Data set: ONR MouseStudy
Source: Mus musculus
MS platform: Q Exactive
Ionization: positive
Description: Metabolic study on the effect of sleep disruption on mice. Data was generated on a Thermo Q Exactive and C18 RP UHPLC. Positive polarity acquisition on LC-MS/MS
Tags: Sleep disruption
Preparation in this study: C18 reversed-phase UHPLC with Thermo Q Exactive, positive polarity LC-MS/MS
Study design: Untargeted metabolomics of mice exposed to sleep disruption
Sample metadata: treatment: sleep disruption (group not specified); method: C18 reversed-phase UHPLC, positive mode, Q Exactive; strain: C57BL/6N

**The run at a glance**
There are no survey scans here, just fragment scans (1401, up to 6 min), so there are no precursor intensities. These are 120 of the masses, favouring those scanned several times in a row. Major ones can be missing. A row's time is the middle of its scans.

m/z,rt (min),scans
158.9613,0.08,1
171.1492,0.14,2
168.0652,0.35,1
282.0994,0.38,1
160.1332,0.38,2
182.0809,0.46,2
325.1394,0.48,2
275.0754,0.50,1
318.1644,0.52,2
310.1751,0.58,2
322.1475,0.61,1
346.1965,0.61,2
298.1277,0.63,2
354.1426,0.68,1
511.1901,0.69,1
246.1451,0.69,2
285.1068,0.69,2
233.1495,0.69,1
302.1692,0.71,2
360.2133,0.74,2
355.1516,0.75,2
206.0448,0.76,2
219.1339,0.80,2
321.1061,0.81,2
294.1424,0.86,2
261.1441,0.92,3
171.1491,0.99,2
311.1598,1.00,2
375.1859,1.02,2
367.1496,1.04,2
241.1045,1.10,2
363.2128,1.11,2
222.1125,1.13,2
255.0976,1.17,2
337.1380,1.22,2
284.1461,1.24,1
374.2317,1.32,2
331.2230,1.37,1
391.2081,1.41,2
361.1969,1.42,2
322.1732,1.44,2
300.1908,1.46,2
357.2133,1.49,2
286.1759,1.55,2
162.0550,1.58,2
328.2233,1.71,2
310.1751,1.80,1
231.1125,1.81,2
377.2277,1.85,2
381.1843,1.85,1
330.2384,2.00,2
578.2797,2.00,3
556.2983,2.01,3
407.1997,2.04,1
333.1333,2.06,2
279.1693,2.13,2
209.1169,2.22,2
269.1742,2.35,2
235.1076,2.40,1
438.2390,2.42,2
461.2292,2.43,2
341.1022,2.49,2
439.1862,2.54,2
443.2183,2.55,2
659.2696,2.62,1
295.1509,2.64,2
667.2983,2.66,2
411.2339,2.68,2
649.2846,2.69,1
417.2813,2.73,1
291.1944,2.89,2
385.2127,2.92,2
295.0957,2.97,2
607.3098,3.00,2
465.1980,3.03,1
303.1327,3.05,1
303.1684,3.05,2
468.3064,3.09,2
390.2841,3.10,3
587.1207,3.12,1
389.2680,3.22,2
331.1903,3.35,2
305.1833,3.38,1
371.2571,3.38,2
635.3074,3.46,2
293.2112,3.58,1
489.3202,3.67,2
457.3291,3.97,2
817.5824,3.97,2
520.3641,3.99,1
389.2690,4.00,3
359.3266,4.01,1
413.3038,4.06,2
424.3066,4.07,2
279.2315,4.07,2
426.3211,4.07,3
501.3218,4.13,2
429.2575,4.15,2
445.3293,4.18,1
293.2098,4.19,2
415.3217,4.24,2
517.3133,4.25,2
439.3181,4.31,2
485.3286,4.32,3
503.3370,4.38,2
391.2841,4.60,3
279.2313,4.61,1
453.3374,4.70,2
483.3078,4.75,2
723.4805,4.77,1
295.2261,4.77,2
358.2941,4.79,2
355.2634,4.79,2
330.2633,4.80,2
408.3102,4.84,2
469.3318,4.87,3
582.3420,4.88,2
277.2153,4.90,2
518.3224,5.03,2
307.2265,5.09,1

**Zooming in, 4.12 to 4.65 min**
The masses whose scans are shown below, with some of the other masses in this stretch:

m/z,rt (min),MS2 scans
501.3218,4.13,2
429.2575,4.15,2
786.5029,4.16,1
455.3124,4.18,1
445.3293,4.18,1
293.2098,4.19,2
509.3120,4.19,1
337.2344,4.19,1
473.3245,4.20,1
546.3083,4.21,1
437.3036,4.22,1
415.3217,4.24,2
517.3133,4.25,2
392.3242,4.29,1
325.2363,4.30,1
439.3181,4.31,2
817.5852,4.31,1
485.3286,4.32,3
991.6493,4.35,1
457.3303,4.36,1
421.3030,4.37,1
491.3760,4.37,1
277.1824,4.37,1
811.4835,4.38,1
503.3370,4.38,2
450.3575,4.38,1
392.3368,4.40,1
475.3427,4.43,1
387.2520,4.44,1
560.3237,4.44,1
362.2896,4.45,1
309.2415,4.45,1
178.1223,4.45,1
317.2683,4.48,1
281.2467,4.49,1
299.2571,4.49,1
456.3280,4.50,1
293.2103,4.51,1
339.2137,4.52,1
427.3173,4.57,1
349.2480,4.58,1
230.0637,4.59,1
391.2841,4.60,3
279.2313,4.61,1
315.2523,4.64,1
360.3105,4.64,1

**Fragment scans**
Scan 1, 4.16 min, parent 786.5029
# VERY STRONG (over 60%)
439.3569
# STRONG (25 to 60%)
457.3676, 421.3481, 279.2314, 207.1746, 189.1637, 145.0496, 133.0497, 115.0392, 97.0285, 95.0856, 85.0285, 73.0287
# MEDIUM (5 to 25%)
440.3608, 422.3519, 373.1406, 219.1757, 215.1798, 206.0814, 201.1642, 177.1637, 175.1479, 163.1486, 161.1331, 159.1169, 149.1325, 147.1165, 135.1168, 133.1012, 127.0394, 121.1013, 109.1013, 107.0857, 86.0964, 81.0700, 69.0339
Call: C41H72NO13+; most likely C41H68O13 as [M+NH4]+. No structure assigned. Confidence 0.97.
Peaks: 457.3676 C30H49O3+ | 439.3569 C30H47O2+ | 421.3481 C30H45O+ | 279.2314 C18H31O2+ | 215.1798 C16H23+ | 207.1746 C14H23O+ | 206.0814 C11H12NO3+ | 201.1642 C15H21+ | 189.1637 C14H21+ | 177.1637 C13H21+ | 175.1479 C13H19+ | 163.1486 C12H19+ | 161.1331 C12H17+ | 159.1169 C12H15+ | 149.1325 C11H17+ | 147.1165 C11H15+ | 145.0496 C6H9O4+ | 135.1168 C10H15+ | 133.1012 C10H13+ | 133.0497 C5H9O4+ | 127.0394 C6H7O3+ | 121.1013 C9H13+ | 115.0392 C5H7O3+ | 109.1013 C8H13+ | 107.0857 C8H11+ | 97.0285 C5H5O2+ | 95.0856 C7H11+ | 85.0285 C4H5O2+ | 81.0700 C6H9+ | 73.0287 C3H5O2+ | 69.0339 C4H5O+

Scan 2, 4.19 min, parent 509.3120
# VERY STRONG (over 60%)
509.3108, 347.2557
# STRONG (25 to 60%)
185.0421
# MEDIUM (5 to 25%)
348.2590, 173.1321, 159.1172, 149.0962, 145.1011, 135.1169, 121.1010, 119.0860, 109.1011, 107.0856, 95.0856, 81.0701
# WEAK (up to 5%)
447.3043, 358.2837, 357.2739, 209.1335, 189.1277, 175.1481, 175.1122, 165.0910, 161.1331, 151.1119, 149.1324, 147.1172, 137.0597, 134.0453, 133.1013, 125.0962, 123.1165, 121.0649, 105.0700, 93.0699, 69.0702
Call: C26H46NaO8+; most likely C26H46O8 as [M+Na]+. No structure assigned. Confidence 0.92.
Peaks: 509.3108 precursor | 347.2557 C20H36NaO3+ (loss of C6H10O5) | 185.0421 C6H10NaO5+ | 173.1321 C13H17+ | 159.1172 C12H15+ | 149.0962 C10H13O+ | 145.1011 C11H13+ | 135.1169 C10H15+ | 121.1010 C9H13+ | 119.0860 C9H11+ | 109.1011 C8H13+ | 107.0856 C8H11+ | 95.0856 C7H11+ | 81.0701 C6H9+ | 69.0702 C5H9+

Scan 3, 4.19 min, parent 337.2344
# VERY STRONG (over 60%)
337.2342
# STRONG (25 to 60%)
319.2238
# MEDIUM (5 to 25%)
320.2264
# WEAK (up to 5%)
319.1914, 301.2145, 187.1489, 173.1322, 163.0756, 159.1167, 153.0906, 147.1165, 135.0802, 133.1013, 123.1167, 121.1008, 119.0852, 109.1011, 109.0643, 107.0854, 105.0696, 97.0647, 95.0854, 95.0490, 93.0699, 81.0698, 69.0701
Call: C18H34NaO4+; most likely C18H34O4 as [M+Na]+. No structure assigned. Confidence 0.93.
Peaks: 337.2342 precursor | 319.2238 C18H32NaO3+ (loss of H2O) | 159.1167 C12H15+ | 121.1008 C9H13+ | 119.0852 C9H11+ | 109.1011 C8H13+ | 107.0854 C8H11+ | 105.0696 C8H9+ | 95.0854 C7H11+ | 81.0698 C6H9+ | 69.0701 C5H9+

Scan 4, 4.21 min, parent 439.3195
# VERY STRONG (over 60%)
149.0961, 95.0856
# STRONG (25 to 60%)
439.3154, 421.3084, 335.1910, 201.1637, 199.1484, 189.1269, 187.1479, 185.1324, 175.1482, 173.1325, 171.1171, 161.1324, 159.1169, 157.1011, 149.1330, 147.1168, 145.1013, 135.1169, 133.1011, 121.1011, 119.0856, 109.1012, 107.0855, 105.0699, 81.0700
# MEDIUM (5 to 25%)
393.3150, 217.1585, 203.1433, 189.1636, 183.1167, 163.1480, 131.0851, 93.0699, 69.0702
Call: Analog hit: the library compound | COC(=O)C1(C)CCC2(C)CCC3(C)C(=C2C1)CC(=O)C1C2(C)CCC(=O)C(C)(C)C2CCC13C | [M+H]+ | delta -44.0262 | -C2H4O. Likely C29H42O3, observed as [M+H]+. The formula is firmer than the structure.
Peaks: 439.3154 precursor | 421.3084 C29H41O2+ (loss of H2O) | 217.1585 C15H21O+ | 199.1484 C15H19+ | 189.1636 C14H21+ | 189.1269 C13H17O+ | 187.1479 C14H19+ | 175.1482 C13H19+ | 173.1325 C13H17+ | 171.1171 C13H15+ | 163.1480 C12H19+ | 161.1324 C12H17+ | 159.1169 C12H15+ | 157.1011 C12H13+ | 149.1330 C11H17+ | 149.0961 C10H13O+ | 147.1168 C11H15+ | 145.1013 C11H13+ | 135.1169 C10H15+ | 133.1011 C10H13+ | 131.0851 C10H11+ | 121.1011 C9H13+ | 119.0856 C9H11+ | 109.1012 C8H13+ | 107.0855 C8H11+ | 105.0699 C8H9+ | 95.0856 C7H11+ | 93.0699 C7H9+ | 81.0700 C6H9+ | 69.0702 C5H9+

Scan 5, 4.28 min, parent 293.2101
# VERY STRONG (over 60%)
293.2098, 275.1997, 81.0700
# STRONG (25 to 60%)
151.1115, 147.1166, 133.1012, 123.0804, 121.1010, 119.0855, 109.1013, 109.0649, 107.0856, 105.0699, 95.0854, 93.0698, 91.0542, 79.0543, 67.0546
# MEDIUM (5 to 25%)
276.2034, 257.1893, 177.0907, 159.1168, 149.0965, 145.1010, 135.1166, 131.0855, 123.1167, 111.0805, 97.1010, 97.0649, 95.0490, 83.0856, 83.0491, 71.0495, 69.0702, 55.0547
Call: Ion formula C18H29O3+; adduct and structure open. Confidence 1.00.
Peaks: 293.2098 precursor | 275.1997 C18H27O2+ (loss of H2O) | 257.1893 C18H25O+ (loss of 2 H2O) | 177.0907 C11H13O2+ (loss of C7H16O) | 159.1168 C12H15+ (loss of C6H14O3) | 151.1115 C10H15O+ (loss of C8H14O2) | 149.0965 C10H13O+ (loss of C8H16O2) | 147.1166 C11H15+ (loss of C7H14O3) | 145.1010 C11H13+ (loss of C7H16O3) | 135.1166 C10H15+ (loss of C8H14O3) | 133.1012 C10H13+ (loss of C8H16O3) | 131.0855 C10H11+ (loss of C8H18O3) | 123.1167 C9H15+ (loss of C9H14O3) | 123.0804 C8H11O+ (loss of C10H18O2) | 121.1010 C9H13+ (loss of C9H16O3) | 119.0855 C9H11+ (loss of C9H18O3) | 111.0805 C7H11O+ (loss of C11H18O2) | 109.1013 C8H13+ (loss of C10H16O3) | 109.0649 C7H9O+ (loss of C11H20O2) | 107.0856 C8H11+ (loss of C10H18O3) | 105.0699 C8H9+ (loss of C10H20O3) | 97.1010 C7H13+ (loss of C11H16O3) | 97.0649 C6H9O+ (loss of C12H20O2) | 95.0854 C7H11+ (loss of C11H18O3) | 95.0490 C6H7O+ (loss of C12H22O2) | 93.0698 C7H9+ | 91.0542 C7H7+ | 83.0856 C6H11+ | 83.0491 C5H7O+ | 81.0700 C6H9+ | 79.0543 C6H7+ | 71.0495 C4H7O+ | 69.0702 C5H9+ | 67.0546 C5H7+ | 55.0547 C4H7+

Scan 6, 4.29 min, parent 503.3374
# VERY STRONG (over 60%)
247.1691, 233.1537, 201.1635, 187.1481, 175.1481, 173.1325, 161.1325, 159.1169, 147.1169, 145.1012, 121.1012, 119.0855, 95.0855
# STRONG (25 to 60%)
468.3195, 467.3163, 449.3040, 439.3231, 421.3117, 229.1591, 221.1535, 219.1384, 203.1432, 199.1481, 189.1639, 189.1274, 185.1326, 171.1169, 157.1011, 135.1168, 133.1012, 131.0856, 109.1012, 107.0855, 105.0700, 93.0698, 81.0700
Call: Level 3: C30H46O6 | [M+H]+ | ilexgeninA or isomer | C1C=C2C3C(C(=O)O)(CCC(C)C3(C)O)CCC2(C)C2(C)CCC3C(C)(CCC(O)C3(C)C(=O)O)C12.
Peaks: 467.3163 C30H43O4+ (loss of 2 H2O) | 439.3231 C29H43O3+ (loss of CH2O2 + H2O) | 421.3117 C29H41O2+ | 247.1691 C16H23O2+ | 221.1535 C14H21O2+ | 219.1384 C14H19O2+ | 201.1635 C15H21+ | 199.1481 C15H19+ | 189.1639 C14H21+ | 187.1481 C14H19+ | 185.1326 C14H17+ | 175.1481 C13H19+ | 173.1325 C13H17+ | 171.1169 C13H15+ | 161.1325 C12H17+ | 159.1169 C12H15+ | 157.1011 C12H13+ | 147.1169 C11H15+ | 145.1012 C11H13+ | 135.1168 C10H15+ | 133.1012 C10H13+ | 131.0856 C10H11+ | 121.1012 C9H13+ | 119.0855 C9H11+ | 109.1012 C8H13+ | 107.0855 C8H11+ | 105.0700 C8H9+ | 95.0855 C7H11+ | 93.0698 C7H9+ | 81.0700 C6H9+

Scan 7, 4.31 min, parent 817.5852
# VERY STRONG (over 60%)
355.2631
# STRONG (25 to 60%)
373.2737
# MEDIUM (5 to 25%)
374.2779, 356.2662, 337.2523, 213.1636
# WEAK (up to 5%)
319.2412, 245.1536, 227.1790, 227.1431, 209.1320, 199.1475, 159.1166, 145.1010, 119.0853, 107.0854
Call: Ion formula C48H81O10+; adduct and structure open. Confidence 1.00.
Peaks: 373.2737 C24H37O3+ | 355.2631 C24H35O2+ | 337.2523 C24H33O+ | 213.1636 C16H21+

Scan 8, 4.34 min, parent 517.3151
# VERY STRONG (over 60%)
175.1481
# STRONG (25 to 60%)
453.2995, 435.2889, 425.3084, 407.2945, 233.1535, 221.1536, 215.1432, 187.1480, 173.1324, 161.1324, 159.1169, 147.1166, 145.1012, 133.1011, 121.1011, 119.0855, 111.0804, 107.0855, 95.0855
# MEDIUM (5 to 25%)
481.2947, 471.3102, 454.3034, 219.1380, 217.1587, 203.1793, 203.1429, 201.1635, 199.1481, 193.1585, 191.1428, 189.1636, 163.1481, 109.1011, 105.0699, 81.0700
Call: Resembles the [M+H]+ spectrum of ilexgeninA (CC1CCC2(C(=O)O)CCC3(C)C(=CCC4C5(C)CCC(O)C(C)(C(=O)O)C5CCC43C)C2C1(C)O, m/z 503.3367); the precursor differs by +O -H2. That gives C30H44O7 ([M+H]+). Likely change: CH2 oxidized to a carbonyl. The formula is firmer than the structure.
Peaks: 481.2947 C30H41O5+ (loss of 2 H2O) | 453.2995 C29H41O4+ (loss of CH2O2 + H2O) | 435.2889 C29H39O3+ | 407.2945 C28H39O2+ (loss of C2H6O5) | 233.1535 C15H21O2+ | 221.1536 C14H21O2+ | 219.1380 C14H19O2+ | 215.1432 C15H19O+ | 203.1429 C14H19O+ | 201.1635 C15H21+ | 199.1481 C15H19+ | 193.1585 C13H21O+ | 191.1428 C13H19O+ | 189.1636 C14H21+ | 187.1480 C14H19+ | 175.1481 C13H19+ | 173.1324 C13H17+ | 163.1481 C12H19+ | 161.1324 C12H17+ | 159.1169 C12H15+ | 147.1166 C11H15+ | 145.1012 C11H13+ | 133.1011 C10H13+ | 121.1011 C9H13+ | 119.0855 C9H11+ | 109.1011 C8H13+ | 107.0855 C8H11+ | 105.0699 C8H9+ | 95.0855 C7H11+ | 81.0700 C6H9+

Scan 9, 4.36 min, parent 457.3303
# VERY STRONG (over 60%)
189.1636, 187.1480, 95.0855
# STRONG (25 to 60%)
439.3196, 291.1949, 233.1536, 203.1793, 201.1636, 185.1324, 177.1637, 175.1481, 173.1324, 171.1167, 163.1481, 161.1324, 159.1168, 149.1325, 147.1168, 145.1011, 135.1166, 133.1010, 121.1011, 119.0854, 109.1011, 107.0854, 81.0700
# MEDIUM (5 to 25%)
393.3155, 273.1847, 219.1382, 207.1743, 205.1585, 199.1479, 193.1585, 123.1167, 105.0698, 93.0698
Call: Ion formula C29H45O4+; adduct and structure open. Confidence 1.00.
Candidates for C29H44O4 [M+H]+, with the chance of each: 30-Norhederagenin, C=C1CCC2(C(=O)O)CCC3(C)C(=CCC4C5(C)CCC(O)C(C)(CO)C5CCC43C)C2C1 13% | CC1=C2C3=CCC4C5(C)CC(O)C(O)C(C)C5CCC4(C)C3(C)CCC2(C(=O)O)CCC1C 5% | not listed 82%
Peaks: 439.3196 C29H43O3+ (loss of H2O) | 393.3155 C28H41O+ (loss of CH2O2 + H2O) | 291.1949 C18H27O3+ (loss of C11H18O) | 273.1847 C18H25O2+ (loss of C11H20O2) | 233.1536 C15H21O2+ | 219.1382 C14H19O2+ | 207.1743 C14H23O+ | 205.1585 C14H21O+ | 203.1793 C15H23+ | 201.1636 C15H21+ | 199.1479 C15H19+ | 193.1585 C13H21O+ | 189.1636 C14H21+ | 187.1480 C14H19+ | 185.1324 C14H17+ | 177.1637 C13H21+ | 175.1481 C13H19+ | 173.1324 C13H17+ | 171.1167 C13H15+ | 163.1481 C12H19+ | 161.1324 C12H17+ | 159.1168 C12H15+ | 149.1325 C11H17+ | 147.1168 C11H15+ | 145.1011 C11H13+ | 135.1166 C10H15+ | 133.1010 C10H13+ | 123.1167 C9H15+ | 121.1011 C9H13+ | 119.0854 C9H11+ | 109.1011 C8H13+ | 107.0854 C8H11+ | 105.0698 C8H9+ | 95.0855 C7H11+ | 93.0698 C7H9+ | 81.0700 C6H9+

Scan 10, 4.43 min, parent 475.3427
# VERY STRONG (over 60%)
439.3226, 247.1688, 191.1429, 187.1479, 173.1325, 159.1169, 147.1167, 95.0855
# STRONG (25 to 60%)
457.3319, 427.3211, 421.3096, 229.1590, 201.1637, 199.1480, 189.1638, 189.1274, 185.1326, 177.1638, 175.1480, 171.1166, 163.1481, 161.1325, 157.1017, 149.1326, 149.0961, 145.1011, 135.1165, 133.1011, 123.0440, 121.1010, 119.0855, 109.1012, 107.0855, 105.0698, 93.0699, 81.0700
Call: Level 3: related to the [M+H-H2O]+ ion of Arjungenin, CC1(C)CCC2(C(=O)O)CCC3(C)C(=CCC4C5(C)CC(O)C(O)C(C)(CO)C5CCC43C)C2C1O, with -C (-12.0000 Da). Ion formula C29H47O5+. The formula is firmer than the structure.
Peaks: 457.3319 C29H45O4+ (loss of H2O) | 439.3226 C29H43O3+ (loss of 2 H2O) | 427.3211 C28H43O3+ (loss of CH4O2) | 421.3096 C29H41O2+ (loss of 3 H2O) | 229.1590 C16H21O+ | 201.1637 C15H21+ | 199.1480 C15H19+ | 191.1429 C13H19O+ | 189.1638 C14H21+ | 189.1274 C13H17O+ | 187.1479 C14H19+ | 185.1326 C14H17+ | 177.1638 C13H21+ | 175.1480 C13H19+ | 173.1325 C13H17+ | 171.1166 C13H15+ | 163.1481 C12H19+ | 161.1325 C12H17+ | 159.1169 C12H15+ | 157.1017 C12H13+ | 149.1326 C11H17+ | 147.1167 C11H15+ | 145.1011 C11H13+ | 135.1165 C10H15+ | 133.1011 C10H13+ | 121.1010 C9H13+ | 119.0855 C9H11+ | 109.1012 C8H13+ | 107.0855 C8H11+ | 105.0698 C8H9+ | 95.0855 C7H11+ | 93.0699 C7H9+ | 81.0700 C6H9+

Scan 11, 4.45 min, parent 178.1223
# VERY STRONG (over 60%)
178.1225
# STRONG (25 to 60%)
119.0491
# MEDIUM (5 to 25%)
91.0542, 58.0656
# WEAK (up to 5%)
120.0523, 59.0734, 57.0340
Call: Ion formula C11H16NO+; adduct and structure open. Confidence 1.00. Class: Benzene and substituted derivatives.
Candidates for C11H16NO [M]+, with the chance of each: (3-formylphenyl)methyl-trimethylazanium, C[N+](C)(C)Cc1cccc(C=O)c1 34% | (2-formylphenyl)methyl-trimethylazanium, C[N+](C)(C)Cc1ccccc1C=O 27% | trimethyl(phenacyl)azanium, C[N+](C)(C)CC(=O)c1ccccc1 16% | (4-formylphenyl)methyl-trimethylazanium, C[N+](C)(C)Cc1ccc(C=O)cc1 4% | not listed 19%
Peaks: 178.1225 precursor | 119.0491 C8H7O+ (loss of C3H9N) | 91.0542 C7H7+ (loss of C4H9NO) | 58.0656 C3H8N+ (loss of C8H8O)

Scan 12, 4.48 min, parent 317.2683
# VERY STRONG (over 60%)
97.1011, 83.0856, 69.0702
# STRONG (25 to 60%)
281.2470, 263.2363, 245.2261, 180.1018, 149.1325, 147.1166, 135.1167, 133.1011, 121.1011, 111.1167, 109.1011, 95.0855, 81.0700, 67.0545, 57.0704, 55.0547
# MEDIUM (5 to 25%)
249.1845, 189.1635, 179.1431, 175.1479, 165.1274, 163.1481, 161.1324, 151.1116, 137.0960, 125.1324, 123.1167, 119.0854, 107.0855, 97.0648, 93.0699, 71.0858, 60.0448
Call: [M+H]+ of C18H36O4; probably 9,10-Dihydroxystearic acid, CCCCCCCCC(O)C(O)CCCCCCCC(=O)O or a near isomer. Confidence 0.83.
Peaks: 281.2470 C18H33O2+ (loss of 2 H2O) | 263.2363 C18H31O+ (loss of 3 H2O) | 245.2261 C18H29+ | 165.1274 C11H17O+ | 163.1481 C12H19+ | 161.1324 C12H17+ | 151.1116 C10H15O+ | 149.1325 C11H17+ | 147.1166 C11H15+ | 137.0960 C9H13O+ | 135.1167 C10H15+ | 133.1011 C10H13+ | 125.1324 C9H17+ (loss of C9H20O4) | 123.1167 C9H15+ | 121.1011 C9H13+ | 119.0854 C9H11+ | 111.1167 C8H15+ | 109.1011 C8H13+ | 107.0855 C8H11+ | 97.1011 C7H13+ | 97.0648 C6H9O+ | 95.0855 C7H11+ | 93.0699 C7H9+ | 83.0856 C6H11+ | 81.0700 C6H9+ | 71.0858 C5H11+ | 69.0702 C5H9+ | 67.0545 C5H7+ | 57.0704 C4H9+ | 55.0547 C4H7+

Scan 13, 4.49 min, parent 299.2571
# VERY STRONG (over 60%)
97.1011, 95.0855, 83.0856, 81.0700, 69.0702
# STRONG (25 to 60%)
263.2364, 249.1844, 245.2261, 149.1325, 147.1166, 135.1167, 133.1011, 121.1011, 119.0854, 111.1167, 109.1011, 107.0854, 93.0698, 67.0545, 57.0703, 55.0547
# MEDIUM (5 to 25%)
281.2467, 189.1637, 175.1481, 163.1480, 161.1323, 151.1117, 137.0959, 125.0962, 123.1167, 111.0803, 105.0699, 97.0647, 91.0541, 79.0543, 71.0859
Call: Appears at about the same time as scan 12, and the two masses fit one molecule, C18H36O4, as [M+H]+ there and [M+H-H2O]+ here. That would make the ion C18H35O3+.
Peaks: 281.2467 C18H33O2+ (loss of H2O) | 263.2364 C18H31O+ (loss of 2 H2O) | 245.2261 C18H29+ (loss of 3 H2O) | 163.1480 C12H19+ | 161.1323 C12H17+ | 151.1117 C10H15O+ | 149.1325 C11H17+ | 147.1166 C11H15+ | 137.0959 C9H13O+ | 135.1167 C10H15+ | 133.1011 C10H13+ | 125.0962 C8H13O+ (loss of C10H22O2) | 123.1167 C9H15+ (loss of C9H20O3) | 121.1011 C9H13+ | 119.0854 C9H11+ | 111.1167 C8H15+ (loss of C10H20O3) | 111.0803 C7H11O+ (loss of C11H24O2) | 109.1011 C8H13+ (loss of C10H22O3) | 107.0854 C8H11+ | 105.0699 C8H9+ | 97.1011 C7H13+ | 97.0647 C6H9O+ | 95.0855 C7H11+ | 93.0698 C7H9+ | 91.0541 C7H7+ | 83.0856 C6H11+ | 81.0700 C6H9+ | 71.0859 C5H11+ | 69.0702 C5H9+ | 67.0545 C5H7+ | 57.0703 C4H9+

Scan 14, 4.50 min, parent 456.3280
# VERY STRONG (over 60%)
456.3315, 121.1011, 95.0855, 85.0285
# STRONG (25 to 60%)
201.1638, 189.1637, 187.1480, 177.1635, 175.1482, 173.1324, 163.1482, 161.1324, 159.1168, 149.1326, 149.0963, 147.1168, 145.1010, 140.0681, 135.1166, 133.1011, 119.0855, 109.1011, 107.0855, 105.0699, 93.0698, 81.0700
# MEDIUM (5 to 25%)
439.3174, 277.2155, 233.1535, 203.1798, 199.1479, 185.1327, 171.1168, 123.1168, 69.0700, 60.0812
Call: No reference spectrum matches. No confident formula. By mass alone: 173.1324 C13H17+, 171.1168 C13H15+, 163.1482 C12H19+, 161.1324 C12H17+, 159.1168 C12H15+, 149.1326 C11H17+, 149.0963 C10H13O+, 147.1168 C11H15+, 145.1010 C11H13+, 135.1166 C10H15+, 133.1011 C10H13+, 123.1168 C9H15+, 121.1011 C9H13+, 119.0855 C9H11+, 109.1011 C8H13+, 107.0855 C8H11+, 105.0699 C8H9+, 95.0855 C7H11+, 93.0698 C7H9+, 85.0285 C4H5O2+, 81.0700 C6H9+, 69.0700 C5H9+, 60.0812 C3H10N+. Often a marker: 85.0285 (the acylcarnitine marker); isomers are possible.

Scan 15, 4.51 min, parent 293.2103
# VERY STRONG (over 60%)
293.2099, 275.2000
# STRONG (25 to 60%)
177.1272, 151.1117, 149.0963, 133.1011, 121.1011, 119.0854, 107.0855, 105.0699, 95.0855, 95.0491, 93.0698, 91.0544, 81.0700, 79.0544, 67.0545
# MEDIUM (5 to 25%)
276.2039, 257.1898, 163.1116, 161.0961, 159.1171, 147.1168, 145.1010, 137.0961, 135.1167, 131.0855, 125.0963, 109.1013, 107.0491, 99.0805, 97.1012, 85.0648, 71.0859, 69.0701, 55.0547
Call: Ion formula C18H29O3+; adduct and structure open. Confidence 1.00.
Peaks: 293.2099 precursor | 275.2000 C18H27O2+ (loss of H2O) | 257.1898 C18H25O+ (loss of 2 H2O) | 177.1272 C12H17O+ (loss of C6H12O2) | 163.1116 C11H15O+ (loss of C7H14O2) | 161.0961 C11H13O+ (loss of C7H16O2) | 159.1171 C12H15+ (loss of C6H14O3) | 151.1117 C10H15O+ (loss of C8H14O2) | 149.0963 C10H13O+ (loss of C8H16O2) | 147.1168 C11H15+ (loss of C7H14O3) | 145.1010 C11H13+ (loss of C7H16O3) | 137.0961 C9H13O+ (loss of C9H16O2) | 135.1167 C10H15+ (loss of C8H14O3) | 133.1011 C10H13+ (loss of C8H16O3) | 131.0855 C10H11+ (loss of C8H18O3) | 125.0963 C8H13O+ (loss of C10H16O2) | 121.1011 C9H13+ (loss of C9H16O3) | 119.0854 C9H11+ (loss of C9H18O3) | 109.1013 C8H13+ (loss of C10H16O3) | 107.0855 C8H11+ (loss of C10H18O3) | 107.0491 C7H7O+ (loss of C11H22O2) | 105.0699 C8H9+ (loss of C10H20O3) | 99.0805 C6H11O+ (loss of C12H18O2) | 97.1012 C7H13+ (loss of C11H16O3) | 95.0855 C7H11+ (loss of C11H18O3) | 95.0491 C6H7O+ (loss of C12H22O2) | 93.0698 C7H9+ | 91.0544 C7H7+ | 85.0648 C5H9O+ | 81.0700 C6H9+ | 79.0544 C6H7+ | 71.0859 C5H11+ | 69.0701 C5H9+ | 67.0545 C5H7+ | 55.0547 C4H7+

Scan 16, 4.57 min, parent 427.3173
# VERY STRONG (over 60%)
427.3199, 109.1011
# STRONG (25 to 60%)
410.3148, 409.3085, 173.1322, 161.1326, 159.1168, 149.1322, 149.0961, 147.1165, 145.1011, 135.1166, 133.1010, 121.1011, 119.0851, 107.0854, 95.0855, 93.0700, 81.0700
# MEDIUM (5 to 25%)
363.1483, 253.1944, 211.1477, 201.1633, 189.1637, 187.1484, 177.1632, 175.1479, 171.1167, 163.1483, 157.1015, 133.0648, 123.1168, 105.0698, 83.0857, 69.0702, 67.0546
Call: Ion formula C28H43O3+; adduct and structure open. Confidence 1.00.
Peaks: 427.3199 precursor | 409.3085 C28H41O2+ (loss of H2O) | 253.1944 C19H25+ (loss of C9H18O3) | 211.1477 C16H19+ | 201.1633 C15H21+ | 189.1637 C14H21+ | 187.1484 C14H19+ | 177.1632 C13H21+ | 175.1479 C13H19+ | 173.1322 C13H17+ | 171.1167 C13H15+ | 163.1483 C12H19+ | 161.1326 C12H17+ | 159.1168 C12H15+ | 157.1015 C12H13+ | 149.1322 C11H17+ | 149.0961 C10H13O+ | 147.1165 C11H15+ | 145.1011 C11H13+ | 135.1166 C10H15+ | 133.1010 C10H13+ | 133.0648 C9H9O+ | 123.1168 C9H15+ | 121.1011 C9H13+ | 119.0851 C9H11+ | 109.1011 C8H13+ | 107.0854 C8H11+ | 105.0698 C8H9+ | 95.0855 C7H11+ | 93.0700 C7H9+ | 83.0857 C6H11+ | 81.0700 C6H9+ | 69.0702 C5H9+ | 67.0546 C5H7+

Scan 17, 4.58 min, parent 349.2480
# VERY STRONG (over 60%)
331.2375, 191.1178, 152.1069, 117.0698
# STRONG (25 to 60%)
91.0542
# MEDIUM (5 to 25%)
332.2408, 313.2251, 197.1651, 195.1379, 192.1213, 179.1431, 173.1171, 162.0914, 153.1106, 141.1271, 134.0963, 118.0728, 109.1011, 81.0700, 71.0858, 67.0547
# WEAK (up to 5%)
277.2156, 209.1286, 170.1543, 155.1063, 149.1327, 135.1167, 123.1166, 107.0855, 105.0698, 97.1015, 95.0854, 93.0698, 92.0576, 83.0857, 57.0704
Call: C20H33N2O3+; most likely C20H32N2O3 as [M+H]+. No structure assigned. Confidence 0.80.
Candidates for C20H32N2O3 [M+H]+, with the chance of each: CCCCCCCCC(=O)NCC(=O)NC(CO)Cc1ccccc1 (in silico) 15% | not listed 85%
Peaks: 331.2375 C20H31N2O2+ (loss of H2O) | 209.1286 C11H17N2O2+ (loss of C9H16O) | 197.1651 C11H21N2O+ (loss of C9H12O2) | 195.1379 C12H19O2+ (loss of C8H14N2O) | 191.1178 C11H15N2O+ (loss of C9H18O2) | 179.1431 C12H19O+ (loss of C8H14N2O2) | 173.1171 C9H17O3+ (loss of C11H16N2) | 162.0914 C10H12NO+ (loss of C10H21NO2) | 155.1063 C9H15O2+ (loss of C11H18N2O) | 152.1069 C9H14NO+ (loss of C11H19NO2) | 141.1271 C9H17O+ | 134.0963 C9H12N+ | 117.0698 C9H9+ | 109.1011 C8H13+ | 105.0698 C8H9+ | 95.0854 C7H11+ | 91.0542 C7H7+ | 81.0700 C6H9+ | 71.0858 C5H11+ | 67.0547 C5H7+ | 57.0704 C4H9+

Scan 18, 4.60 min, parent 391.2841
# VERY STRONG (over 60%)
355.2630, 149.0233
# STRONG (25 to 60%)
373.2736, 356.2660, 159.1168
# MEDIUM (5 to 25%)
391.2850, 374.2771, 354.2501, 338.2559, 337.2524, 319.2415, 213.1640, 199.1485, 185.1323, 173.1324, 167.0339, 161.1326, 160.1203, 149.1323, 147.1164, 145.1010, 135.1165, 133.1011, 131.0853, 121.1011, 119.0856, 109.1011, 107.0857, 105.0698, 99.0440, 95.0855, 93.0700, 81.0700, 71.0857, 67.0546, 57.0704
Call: Ion formula C24H39O4+; adduct and structure open. Confidence 1.00.
Peaks: 391.2850 precursor | 373.2736 C24H37O3+ (loss of H2O) | 355.2630 C24H35O2+ (loss of 2 H2O) | 337.2524 C24H33O+ (loss of 3 H2O) | 319.2415 C24H31+ | 213.1640 C16H21+ (loss of C8H18O4) | 199.1485 C15H19+ (loss of C9H20O4) | 185.1323 C14H17+ | 173.1324 C13H17+ | 167.0339 C8H7O4+ | 161.1326 C12H17+ | 159.1168 C12H15+ | 149.1323 C11H17+ | 149.0233 C8H5O3+ | 147.1164 C11H15+ | 145.1010 C11H13+ | 135.1165 C10H15+ | 133.1011 C10H13+ | 131.0853 C10H11+ | 121.1011 C9H13+ | 119.0856 C9H11+ | 109.1011 C8H13+ | 107.0857 C8H11+ | 105.0698 C8H9+ | 99.0440 C5H7O2+ | 95.0855 C7H11+ | 93.0700 C7H9+ | 81.0700 C6H9+ | 71.0857 C5H11+ | 67.0546 C5H7+ | 57.0704 C4H9+

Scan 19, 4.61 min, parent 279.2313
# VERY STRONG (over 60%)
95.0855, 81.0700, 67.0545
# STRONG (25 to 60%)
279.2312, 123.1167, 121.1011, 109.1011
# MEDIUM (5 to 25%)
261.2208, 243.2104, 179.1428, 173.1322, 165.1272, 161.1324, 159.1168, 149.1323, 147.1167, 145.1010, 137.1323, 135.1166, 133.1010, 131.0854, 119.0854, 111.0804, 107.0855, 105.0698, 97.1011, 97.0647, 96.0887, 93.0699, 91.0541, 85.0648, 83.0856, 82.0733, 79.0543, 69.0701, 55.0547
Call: Ion formula C18H31O2+; adduct and structure open. Confidence 1.00. Class: Fatty Acyls.
Peaks: 279.2312 precursor | 261.2208 C18H29O+ (loss of H2O) | 243.2104 C18H27+ (loss of 2 H2O) | 179.1428 C12H19O+ (loss of C6H12O) | 165.1272 C11H17O+ (loss of C7H14O) | 161.1324 C12H17+ (loss of C6H14O2) | 149.1323 C11H17+ (loss of C7H14O2) | 147.1167 C11H15+ (loss of C7H16O2) | 145.1010 C11H13+ | 137.1323 C10H17+ (loss of C8H14O2) | 135.1166 C10H15+ (loss of C8H16O2) | 133.1010 C10H13+ (loss of C8H18O2) | 131.0854 C10H11+ | 123.1167 C9H15+ (loss of C9H16O2) | 121.1011 C9H13+ (loss of C9H18O2) | 119.0854 C9H11+ (loss of C9H20O2) | 111.0804 C7H11O+ (loss of C11H20O) | 109.1011 C8H13+ (loss of C10H18O2) | 107.0855 C8H11+ (loss of C10H20O2) | 105.0698 C8H9+ (loss of C10H22O2) | 97.1011 C7H13+ (loss of C11H18O2) | 97.0647 C6H9O+ (loss of C12H22O) | 95.0855 C7H11+ (loss of C11H20O2) | 93.0699 C7H9+ (loss of C11H22O2) | 91.0541 C7H7+ (loss of C11H24O2) | 85.0648 C5H9O+ (loss of C13H22O) | 83.0856 C6H11+ (loss of C12H20O2) | 81.0700 C6H9+ (loss of C12H22O2) | 79.0543 C6H7+ | 69.0701 C5H9+ | 67.0545 C5H7+ | 55.0547 C4H7+

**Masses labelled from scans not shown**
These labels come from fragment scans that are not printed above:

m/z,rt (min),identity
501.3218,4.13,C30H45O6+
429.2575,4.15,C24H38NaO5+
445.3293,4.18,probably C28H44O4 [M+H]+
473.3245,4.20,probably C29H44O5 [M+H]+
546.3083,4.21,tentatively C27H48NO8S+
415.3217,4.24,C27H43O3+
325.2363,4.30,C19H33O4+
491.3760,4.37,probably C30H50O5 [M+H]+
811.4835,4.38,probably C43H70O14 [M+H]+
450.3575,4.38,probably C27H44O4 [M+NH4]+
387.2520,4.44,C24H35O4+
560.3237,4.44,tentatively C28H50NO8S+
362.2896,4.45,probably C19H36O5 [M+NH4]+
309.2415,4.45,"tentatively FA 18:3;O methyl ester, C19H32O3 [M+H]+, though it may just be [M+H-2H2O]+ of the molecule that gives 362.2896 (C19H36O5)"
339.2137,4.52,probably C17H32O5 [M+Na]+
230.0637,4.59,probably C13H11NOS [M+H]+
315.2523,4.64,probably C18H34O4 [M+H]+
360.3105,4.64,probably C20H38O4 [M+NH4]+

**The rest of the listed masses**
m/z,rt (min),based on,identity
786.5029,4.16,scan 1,probably C41H68O13 [M+NH4]+
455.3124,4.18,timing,probably [M+H-H2O]+ of the molecule that gives 473.3245 (C29H44O5)
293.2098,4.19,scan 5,C18H29O3+
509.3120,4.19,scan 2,probably C26H46O8 [M+Na]+
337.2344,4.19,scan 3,probably C18H34O4 [M+Na]+
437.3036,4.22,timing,probably [M+H-2H2O]+ of the molecule that gives 473.3245 (C29H44O5)
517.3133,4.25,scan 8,probably C30H44O7 [M+H]+
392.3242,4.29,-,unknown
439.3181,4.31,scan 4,probably C29H42O3 [M+H]+
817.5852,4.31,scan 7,C48H81O10+
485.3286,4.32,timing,probably [M+H-H2O]+ of the molecule that gives 503.3370 (tentatively ilexgeninA or an isomer)
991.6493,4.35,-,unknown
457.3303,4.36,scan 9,C29H45O4+
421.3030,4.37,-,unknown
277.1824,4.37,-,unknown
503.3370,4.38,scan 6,"tentatively ilexgeninA or an isomer, C30H46O6 [M+H]+"
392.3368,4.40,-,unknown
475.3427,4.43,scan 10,C29H47O5+
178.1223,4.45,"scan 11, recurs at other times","C11H16NO+ (perhaps background, or a peak's tail)"
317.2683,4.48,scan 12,"likely 9,10-Dihydroxystearic acid or an isomer, C18H36O4 [M+H]+"
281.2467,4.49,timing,"probably [M+H-2H2O]+ of the molecule that gives 317.2683 (likely 9,10-Dihydroxystearic acid or an isomer)"
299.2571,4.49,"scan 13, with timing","probably [M+H-H2O]+ of the molecule that gives 317.2683 (likely 9,10-Dihydroxystearic acid or an isomer)"
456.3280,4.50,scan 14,unknown
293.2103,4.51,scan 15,C18H29O3+
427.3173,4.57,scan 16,C28H43O3+
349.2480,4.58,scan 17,probably C20H32N2O3 [M+H]+
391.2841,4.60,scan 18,C24H39O4+
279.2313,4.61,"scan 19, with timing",probably [M+H-2H2O]+ of the molecule that gives 315.2523 (C18H34O4)

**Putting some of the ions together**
- At 4.20 min, 3 masses probably come from one molecule, C29H44O5: 473.3245 [M+H]+, 455.3124 [M+H-H2O]+ and 437.3036 [M+H-2H2O]+.
- At 4.38 min, 2 masses probably come from one molecule, tentatively ilexgeninA or an isomer (C30H46O6): 503.3370 [M+H]+ and 485.3286 [M+H-H2O]+.
- At 4.48 min, 3 masses probably come from one molecule, likely 9,10-Dihydroxystearic acid or an isomer (C18H36O4): 317.2683 [M+H]+, 299.2571 [M+H-H2O]+ and 281.2467 [M+H-2H2O]+.
- At 4.64 min, 2 masses probably come from one molecule, C18H34O4: 315.2523 [M+H]+ and 279.2313 [M+H-2H2O]+.